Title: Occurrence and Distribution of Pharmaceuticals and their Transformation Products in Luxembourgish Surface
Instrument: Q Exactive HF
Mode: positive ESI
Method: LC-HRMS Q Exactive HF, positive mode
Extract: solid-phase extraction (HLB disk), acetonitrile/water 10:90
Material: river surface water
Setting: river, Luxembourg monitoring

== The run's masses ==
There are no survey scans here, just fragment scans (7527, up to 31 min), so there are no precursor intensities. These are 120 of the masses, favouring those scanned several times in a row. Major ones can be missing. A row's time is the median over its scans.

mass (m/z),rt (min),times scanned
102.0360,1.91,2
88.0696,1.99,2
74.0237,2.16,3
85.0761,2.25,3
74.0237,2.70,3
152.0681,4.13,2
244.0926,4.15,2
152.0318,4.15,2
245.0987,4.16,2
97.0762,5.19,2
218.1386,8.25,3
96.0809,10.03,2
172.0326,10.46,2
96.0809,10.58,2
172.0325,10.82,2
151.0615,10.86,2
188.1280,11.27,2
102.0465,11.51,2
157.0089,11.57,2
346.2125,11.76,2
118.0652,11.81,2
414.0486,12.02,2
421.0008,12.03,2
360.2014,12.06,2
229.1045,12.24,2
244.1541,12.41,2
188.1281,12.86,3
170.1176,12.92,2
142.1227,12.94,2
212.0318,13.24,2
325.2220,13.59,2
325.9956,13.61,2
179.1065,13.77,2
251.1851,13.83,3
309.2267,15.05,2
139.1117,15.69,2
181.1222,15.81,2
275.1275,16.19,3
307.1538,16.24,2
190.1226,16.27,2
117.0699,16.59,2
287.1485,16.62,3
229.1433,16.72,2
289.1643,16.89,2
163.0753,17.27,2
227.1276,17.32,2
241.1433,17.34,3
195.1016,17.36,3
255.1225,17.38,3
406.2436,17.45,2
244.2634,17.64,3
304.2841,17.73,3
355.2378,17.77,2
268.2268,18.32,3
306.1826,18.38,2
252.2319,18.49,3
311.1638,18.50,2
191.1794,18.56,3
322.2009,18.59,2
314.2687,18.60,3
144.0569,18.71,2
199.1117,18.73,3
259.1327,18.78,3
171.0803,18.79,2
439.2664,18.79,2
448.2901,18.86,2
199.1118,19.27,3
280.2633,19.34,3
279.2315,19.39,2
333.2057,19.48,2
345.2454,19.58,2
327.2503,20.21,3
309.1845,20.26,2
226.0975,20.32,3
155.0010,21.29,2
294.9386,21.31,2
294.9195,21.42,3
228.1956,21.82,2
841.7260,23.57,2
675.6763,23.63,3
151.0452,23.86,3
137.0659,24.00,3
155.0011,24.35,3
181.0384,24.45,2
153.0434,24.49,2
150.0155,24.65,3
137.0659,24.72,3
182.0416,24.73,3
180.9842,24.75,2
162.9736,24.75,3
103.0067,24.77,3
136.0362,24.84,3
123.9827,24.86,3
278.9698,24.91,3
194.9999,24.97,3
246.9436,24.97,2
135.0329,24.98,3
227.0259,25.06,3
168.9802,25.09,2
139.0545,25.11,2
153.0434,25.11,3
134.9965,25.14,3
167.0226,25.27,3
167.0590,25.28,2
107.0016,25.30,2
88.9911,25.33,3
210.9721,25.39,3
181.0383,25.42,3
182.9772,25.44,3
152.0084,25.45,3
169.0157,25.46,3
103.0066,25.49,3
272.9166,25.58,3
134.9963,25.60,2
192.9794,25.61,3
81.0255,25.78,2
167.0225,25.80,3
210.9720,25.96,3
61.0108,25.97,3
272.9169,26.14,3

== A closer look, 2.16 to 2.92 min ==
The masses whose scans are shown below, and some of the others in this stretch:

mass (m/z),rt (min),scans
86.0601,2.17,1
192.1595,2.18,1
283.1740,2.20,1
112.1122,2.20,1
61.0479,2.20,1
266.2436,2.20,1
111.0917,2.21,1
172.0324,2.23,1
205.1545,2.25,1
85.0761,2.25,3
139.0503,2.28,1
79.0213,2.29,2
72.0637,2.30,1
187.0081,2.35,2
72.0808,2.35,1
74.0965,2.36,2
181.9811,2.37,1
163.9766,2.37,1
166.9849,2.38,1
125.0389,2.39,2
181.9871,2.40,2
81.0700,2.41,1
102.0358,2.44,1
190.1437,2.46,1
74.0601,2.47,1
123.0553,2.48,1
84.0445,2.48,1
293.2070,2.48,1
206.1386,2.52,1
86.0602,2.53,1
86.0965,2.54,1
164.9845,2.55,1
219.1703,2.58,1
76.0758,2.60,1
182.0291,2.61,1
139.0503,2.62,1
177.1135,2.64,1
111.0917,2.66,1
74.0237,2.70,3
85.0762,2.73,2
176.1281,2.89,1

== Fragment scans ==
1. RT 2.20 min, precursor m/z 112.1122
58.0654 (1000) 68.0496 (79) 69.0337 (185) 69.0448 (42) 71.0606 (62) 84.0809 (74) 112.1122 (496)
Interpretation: Composition C7H14N+; not identified further. (p = 0.91).
Candidates for C7H14N [M]+, with the chance of each: 1,1-dimethyl-3,6-dihydro-2H-pyridin-1-ium, C[N+]1(C)CC=CCC1 0.41 | C=CC1CC[N+]1(C)C (in silico) 0.03 | not listed 0.56
Peak assignments: m/z 58.0654 C3H8N+ loss of C4H6 | m/z 68.0496 C4H6N+ loss of C3H8 | m/z 84.0809 C5H10N+ loss of C2H4 | m/z 112.1122 precursor

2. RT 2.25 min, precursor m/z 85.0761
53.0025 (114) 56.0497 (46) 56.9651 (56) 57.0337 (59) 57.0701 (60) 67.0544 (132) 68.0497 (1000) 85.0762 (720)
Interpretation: Ion C4H9N2+, likely [M+H]+ of C4H8N2; structure open. (p = 0.94).
Peak assignments: m/z 56.0497 C3H6N+ loss of CH3N | m/z 68.0497 C4H6N+ loss of NH3 | m/z 85.0762 precursor

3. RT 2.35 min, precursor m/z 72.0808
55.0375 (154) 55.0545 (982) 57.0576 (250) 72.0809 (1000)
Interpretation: Composition C4H10N+; not identified further. (p = 1.00).
Peak assignments: m/z 55.0545 C4H7+ loss of NH3 | m/z 72.0809 precursor

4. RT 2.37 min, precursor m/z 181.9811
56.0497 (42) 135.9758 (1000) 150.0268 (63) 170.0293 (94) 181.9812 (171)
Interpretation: Ion C4H9BrNO2+, likely [M+H]+ of C4H8BrNO2; structure open. (p = 0.94). Likely class: Carboxylic acids and derivatives.
Peak assignments: m/z 56.0497 C3H6N+ loss of CH3BrO2 | m/z 135.9758 C3H7BrN+ loss of CH2O2 | m/z 181.9812 precursor

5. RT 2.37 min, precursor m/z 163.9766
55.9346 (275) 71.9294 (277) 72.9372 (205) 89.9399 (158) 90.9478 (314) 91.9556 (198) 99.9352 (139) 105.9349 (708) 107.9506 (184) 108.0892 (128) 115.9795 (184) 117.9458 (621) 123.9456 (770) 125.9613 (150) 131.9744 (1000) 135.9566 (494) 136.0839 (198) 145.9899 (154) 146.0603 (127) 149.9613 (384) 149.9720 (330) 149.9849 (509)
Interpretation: Likely inorganic or metal-containing ion. (p = 0.80)

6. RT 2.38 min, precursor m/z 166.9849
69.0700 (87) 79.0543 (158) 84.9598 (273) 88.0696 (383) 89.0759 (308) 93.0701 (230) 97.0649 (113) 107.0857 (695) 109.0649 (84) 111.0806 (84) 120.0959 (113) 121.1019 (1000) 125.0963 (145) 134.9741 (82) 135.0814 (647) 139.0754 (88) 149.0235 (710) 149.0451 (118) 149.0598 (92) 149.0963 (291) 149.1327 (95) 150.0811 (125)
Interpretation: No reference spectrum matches. Formula: undetermined.

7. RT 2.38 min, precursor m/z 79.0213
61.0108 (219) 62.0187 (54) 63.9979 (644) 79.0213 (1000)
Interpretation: Best structure, with high confidence: Dimethyl sulfoxide, C[S+](C)[O-] (C2H6OS, [M+H]+). (p = 0.90).
Candidates for C2H6OS [M+H]+, with the chance of each: Dimethyl sulfoxide, C[S+](C)[O-] 0.90 | not listed 0.10
Peak assignments: m/z 61.0108 C2H5S+ loss of H2O | m/z 79.0213 precursor

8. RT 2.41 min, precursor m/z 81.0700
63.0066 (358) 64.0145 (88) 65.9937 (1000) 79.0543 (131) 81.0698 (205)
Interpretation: Composition C6H9+; not identified further. This ion alone may not settle the call.

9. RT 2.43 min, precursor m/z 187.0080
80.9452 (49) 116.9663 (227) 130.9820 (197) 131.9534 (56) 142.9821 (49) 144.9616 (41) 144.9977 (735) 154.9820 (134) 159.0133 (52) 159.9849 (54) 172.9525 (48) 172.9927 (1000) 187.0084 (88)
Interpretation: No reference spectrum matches. Formula: undetermined. Neutral losses: CH4O to 154.9820, C2H2O to 144.9977.

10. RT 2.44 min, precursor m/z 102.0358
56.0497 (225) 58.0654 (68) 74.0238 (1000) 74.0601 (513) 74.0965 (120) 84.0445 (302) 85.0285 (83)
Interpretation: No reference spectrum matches. Formula: undetermined. By mass alone: 56.0497 C3H6N+.

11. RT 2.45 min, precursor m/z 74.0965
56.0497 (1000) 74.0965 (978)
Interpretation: Ion formula probably C4H12N+. Possibly formed in the source.

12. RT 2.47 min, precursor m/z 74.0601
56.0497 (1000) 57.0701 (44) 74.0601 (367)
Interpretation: Ion C3H8NO+, likely [M+H]+ of C3H7NO; structure open. (p = 0.92).
Candidates for C3H7NO [M+H]+, with the chance of each: Aminoacetone, CC(=O)CN 0.28 | not listed 0.72
Peak assignments: m/z 56.0497 C3H6N+ loss of H2O | m/z 74.0601 precursor

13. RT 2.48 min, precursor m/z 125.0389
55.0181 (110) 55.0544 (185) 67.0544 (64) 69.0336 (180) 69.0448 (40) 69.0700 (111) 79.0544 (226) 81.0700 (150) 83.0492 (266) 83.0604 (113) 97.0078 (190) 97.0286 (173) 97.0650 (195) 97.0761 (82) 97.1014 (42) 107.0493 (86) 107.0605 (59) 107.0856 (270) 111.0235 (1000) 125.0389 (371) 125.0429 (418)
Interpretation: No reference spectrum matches. Formula: undetermined. Neutral losses: C2H4 to 97.0078.

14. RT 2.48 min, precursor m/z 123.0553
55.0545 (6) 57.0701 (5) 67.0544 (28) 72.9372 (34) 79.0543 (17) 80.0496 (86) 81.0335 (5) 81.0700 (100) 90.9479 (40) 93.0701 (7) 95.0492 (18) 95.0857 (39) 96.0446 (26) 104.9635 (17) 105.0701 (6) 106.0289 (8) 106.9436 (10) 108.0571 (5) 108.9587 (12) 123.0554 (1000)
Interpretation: Composition C6H7N2O+; not identified further.

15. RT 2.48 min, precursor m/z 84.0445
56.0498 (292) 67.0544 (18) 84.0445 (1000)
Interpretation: Ion C4H6NO+, likely [M+H]+ of C4H5NO; structure open. (p = 0.80).
Peak assignments: m/z 56.0498 C3H6N+ loss of CO | m/z 84.0445 precursor

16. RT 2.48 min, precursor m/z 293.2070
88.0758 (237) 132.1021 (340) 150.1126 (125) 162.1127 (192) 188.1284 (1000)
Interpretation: Level 4: C13H28N2O5 | [M+H]+.
Peak assignments: m/z 88.0758 C4H10NO+ | m/z 132.1021 C6H14NO2+ loss of C7H15NO3 | m/z 150.1126 C6H16NO3+ loss of C7H13NO2 | m/z 162.1127 C7H16NO3+ loss of C6H13NO2 | m/z 188.1284 C9H18NO3+ loss of C4H11NO2

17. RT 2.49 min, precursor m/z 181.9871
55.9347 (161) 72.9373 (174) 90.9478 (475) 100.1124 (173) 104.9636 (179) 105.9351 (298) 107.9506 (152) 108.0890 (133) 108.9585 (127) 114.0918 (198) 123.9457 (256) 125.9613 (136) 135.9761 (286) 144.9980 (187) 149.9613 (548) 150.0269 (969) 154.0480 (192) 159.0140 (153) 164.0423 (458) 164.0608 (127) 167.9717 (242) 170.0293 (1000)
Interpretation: Probably not a sample metabolite as such: iron adduct ion, FeC3H10O5+. (p = 0.88)

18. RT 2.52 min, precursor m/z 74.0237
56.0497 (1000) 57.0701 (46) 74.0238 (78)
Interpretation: Composition C2H4NO2+; not identified further. Possibly formed in the source.

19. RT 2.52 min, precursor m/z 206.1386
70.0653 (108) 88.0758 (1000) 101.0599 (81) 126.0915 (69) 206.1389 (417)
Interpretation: Composition C9H20NO4+; not identified further. (p = 1.00).
Peak assignments: m/z 70.0653 C4H8N+ loss of C5H12O4 | m/z 88.0758 C4H10NO+ loss of C5H10O3 | m/z 101.0599 C5H9O2+ loss of C4H11NO2 | m/z 126.0915 C7H12NO+ | m/z 206.1389 precursor

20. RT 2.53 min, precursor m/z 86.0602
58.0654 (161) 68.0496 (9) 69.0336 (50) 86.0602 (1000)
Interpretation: Ion C4H8NO+, likely [M+H]+ of C4H7NO; structure open. (p = 0.85).
Candidates for C4H7NO [M+H]+, with the chance of each: Methacrylamide, C=C(C)C(N)=O 0.24 | 3-aminobut-3-en-2-one, C=C(N)C(C)=O 0.03 | not listed 0.73
Peak assignments: m/z 58.0654 C3H8N+ loss of CO | m/z 68.0496 C4H6N+ loss of H2O | m/z 69.0336 C4H5O+ loss of NH3 | m/z 86.0602 precursor

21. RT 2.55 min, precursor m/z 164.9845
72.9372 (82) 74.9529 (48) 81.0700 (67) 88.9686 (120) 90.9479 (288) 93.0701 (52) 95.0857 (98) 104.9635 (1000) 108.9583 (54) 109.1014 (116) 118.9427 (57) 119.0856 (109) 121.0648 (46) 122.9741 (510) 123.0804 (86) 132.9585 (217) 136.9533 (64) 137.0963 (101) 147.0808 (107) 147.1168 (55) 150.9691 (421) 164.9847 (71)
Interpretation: Probably not a sample metabolite as such: iron adduct ion, FeC3H9O4+. (p = 0.97)

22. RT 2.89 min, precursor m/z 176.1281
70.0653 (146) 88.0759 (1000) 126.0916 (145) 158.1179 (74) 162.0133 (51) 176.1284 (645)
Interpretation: Ion C8H18NO3+, likely [M+H]+ of C8H17NO3; structure open. (p = 0.99).
Candidates for C8H17NO3 [M+H]+, with the chance of each: methyl 3-(2-hydroxypropylamino)-2-methylpropanoate, COC(=O)C(C)CNCC(C)O 0.11 | not listed 0.89
Peak assignments: m/z 70.0653 C4H8N+ loss of C4H10O3 | m/z 88.0759 C4H10NO+ loss of C4H8O2 | m/z 126.0916 C7H12NO+ | m/z 158.1179 C8H16NO2+ loss of H2O | m/z 176.1284 precursor

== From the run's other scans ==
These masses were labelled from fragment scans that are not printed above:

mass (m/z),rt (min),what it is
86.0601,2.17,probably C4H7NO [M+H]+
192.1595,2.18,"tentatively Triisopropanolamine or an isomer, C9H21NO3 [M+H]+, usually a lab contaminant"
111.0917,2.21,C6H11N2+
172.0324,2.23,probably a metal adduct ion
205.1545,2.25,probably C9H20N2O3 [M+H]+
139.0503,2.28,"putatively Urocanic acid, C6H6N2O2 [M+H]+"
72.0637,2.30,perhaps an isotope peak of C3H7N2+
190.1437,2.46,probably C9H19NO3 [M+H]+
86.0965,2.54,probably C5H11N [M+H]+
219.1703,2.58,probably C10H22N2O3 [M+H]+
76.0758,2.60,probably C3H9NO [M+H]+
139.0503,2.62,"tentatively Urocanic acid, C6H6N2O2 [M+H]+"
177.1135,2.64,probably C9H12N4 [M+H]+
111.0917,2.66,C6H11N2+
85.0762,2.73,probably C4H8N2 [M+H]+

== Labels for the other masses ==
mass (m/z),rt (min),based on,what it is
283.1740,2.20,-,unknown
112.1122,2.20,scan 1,C7H14N+
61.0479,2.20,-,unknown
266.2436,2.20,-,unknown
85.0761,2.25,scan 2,probably C4H8N2 [M+H]+
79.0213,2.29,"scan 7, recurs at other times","Dimethyl sulfoxide, C2H6OS [M+H]+, usually a lab contaminant (perhaps background, or a peak's tail)"
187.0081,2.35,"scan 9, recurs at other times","unknown (perhaps background, or a peak's tail)"
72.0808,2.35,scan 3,C4H10N+
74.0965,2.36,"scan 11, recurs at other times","tentatively C4H12N+ (perhaps background, or a peak's tail)"
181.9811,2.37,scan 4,probably C4H8BrNO2 [M+H]+
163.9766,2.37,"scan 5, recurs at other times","probably an inorganic or metal-containing ion (perhaps background, or a peak's tail)"
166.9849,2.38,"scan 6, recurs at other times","unknown (perhaps background, or a peak's tail)"
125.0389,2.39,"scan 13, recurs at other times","unknown (perhaps background, or a peak's tail)"
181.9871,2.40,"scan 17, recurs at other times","probably an iron adduct ion (perhaps background, or a peak's tail)"
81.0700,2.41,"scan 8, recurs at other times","probably C6H9+ (perhaps background, or a peak's tail)"
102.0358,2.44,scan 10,unknown
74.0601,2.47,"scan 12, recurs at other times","probably C3H7NO [M+H]+ (perhaps background, or a peak's tail)"
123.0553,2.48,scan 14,probably C6H7N2O+
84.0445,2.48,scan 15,probably C4H5NO [M+H]+
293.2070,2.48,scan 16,probably C13H28N2O5 [M+H]+
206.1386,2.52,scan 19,C9H20NO4+
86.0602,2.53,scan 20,probably C4H7NO [M+H]+
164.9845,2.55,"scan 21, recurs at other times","probably an iron adduct ion (perhaps background, or a peak's tail)"
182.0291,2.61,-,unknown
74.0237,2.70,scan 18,probably C2H4NO2+
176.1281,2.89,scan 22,probably C8H17NO3 [M+H]+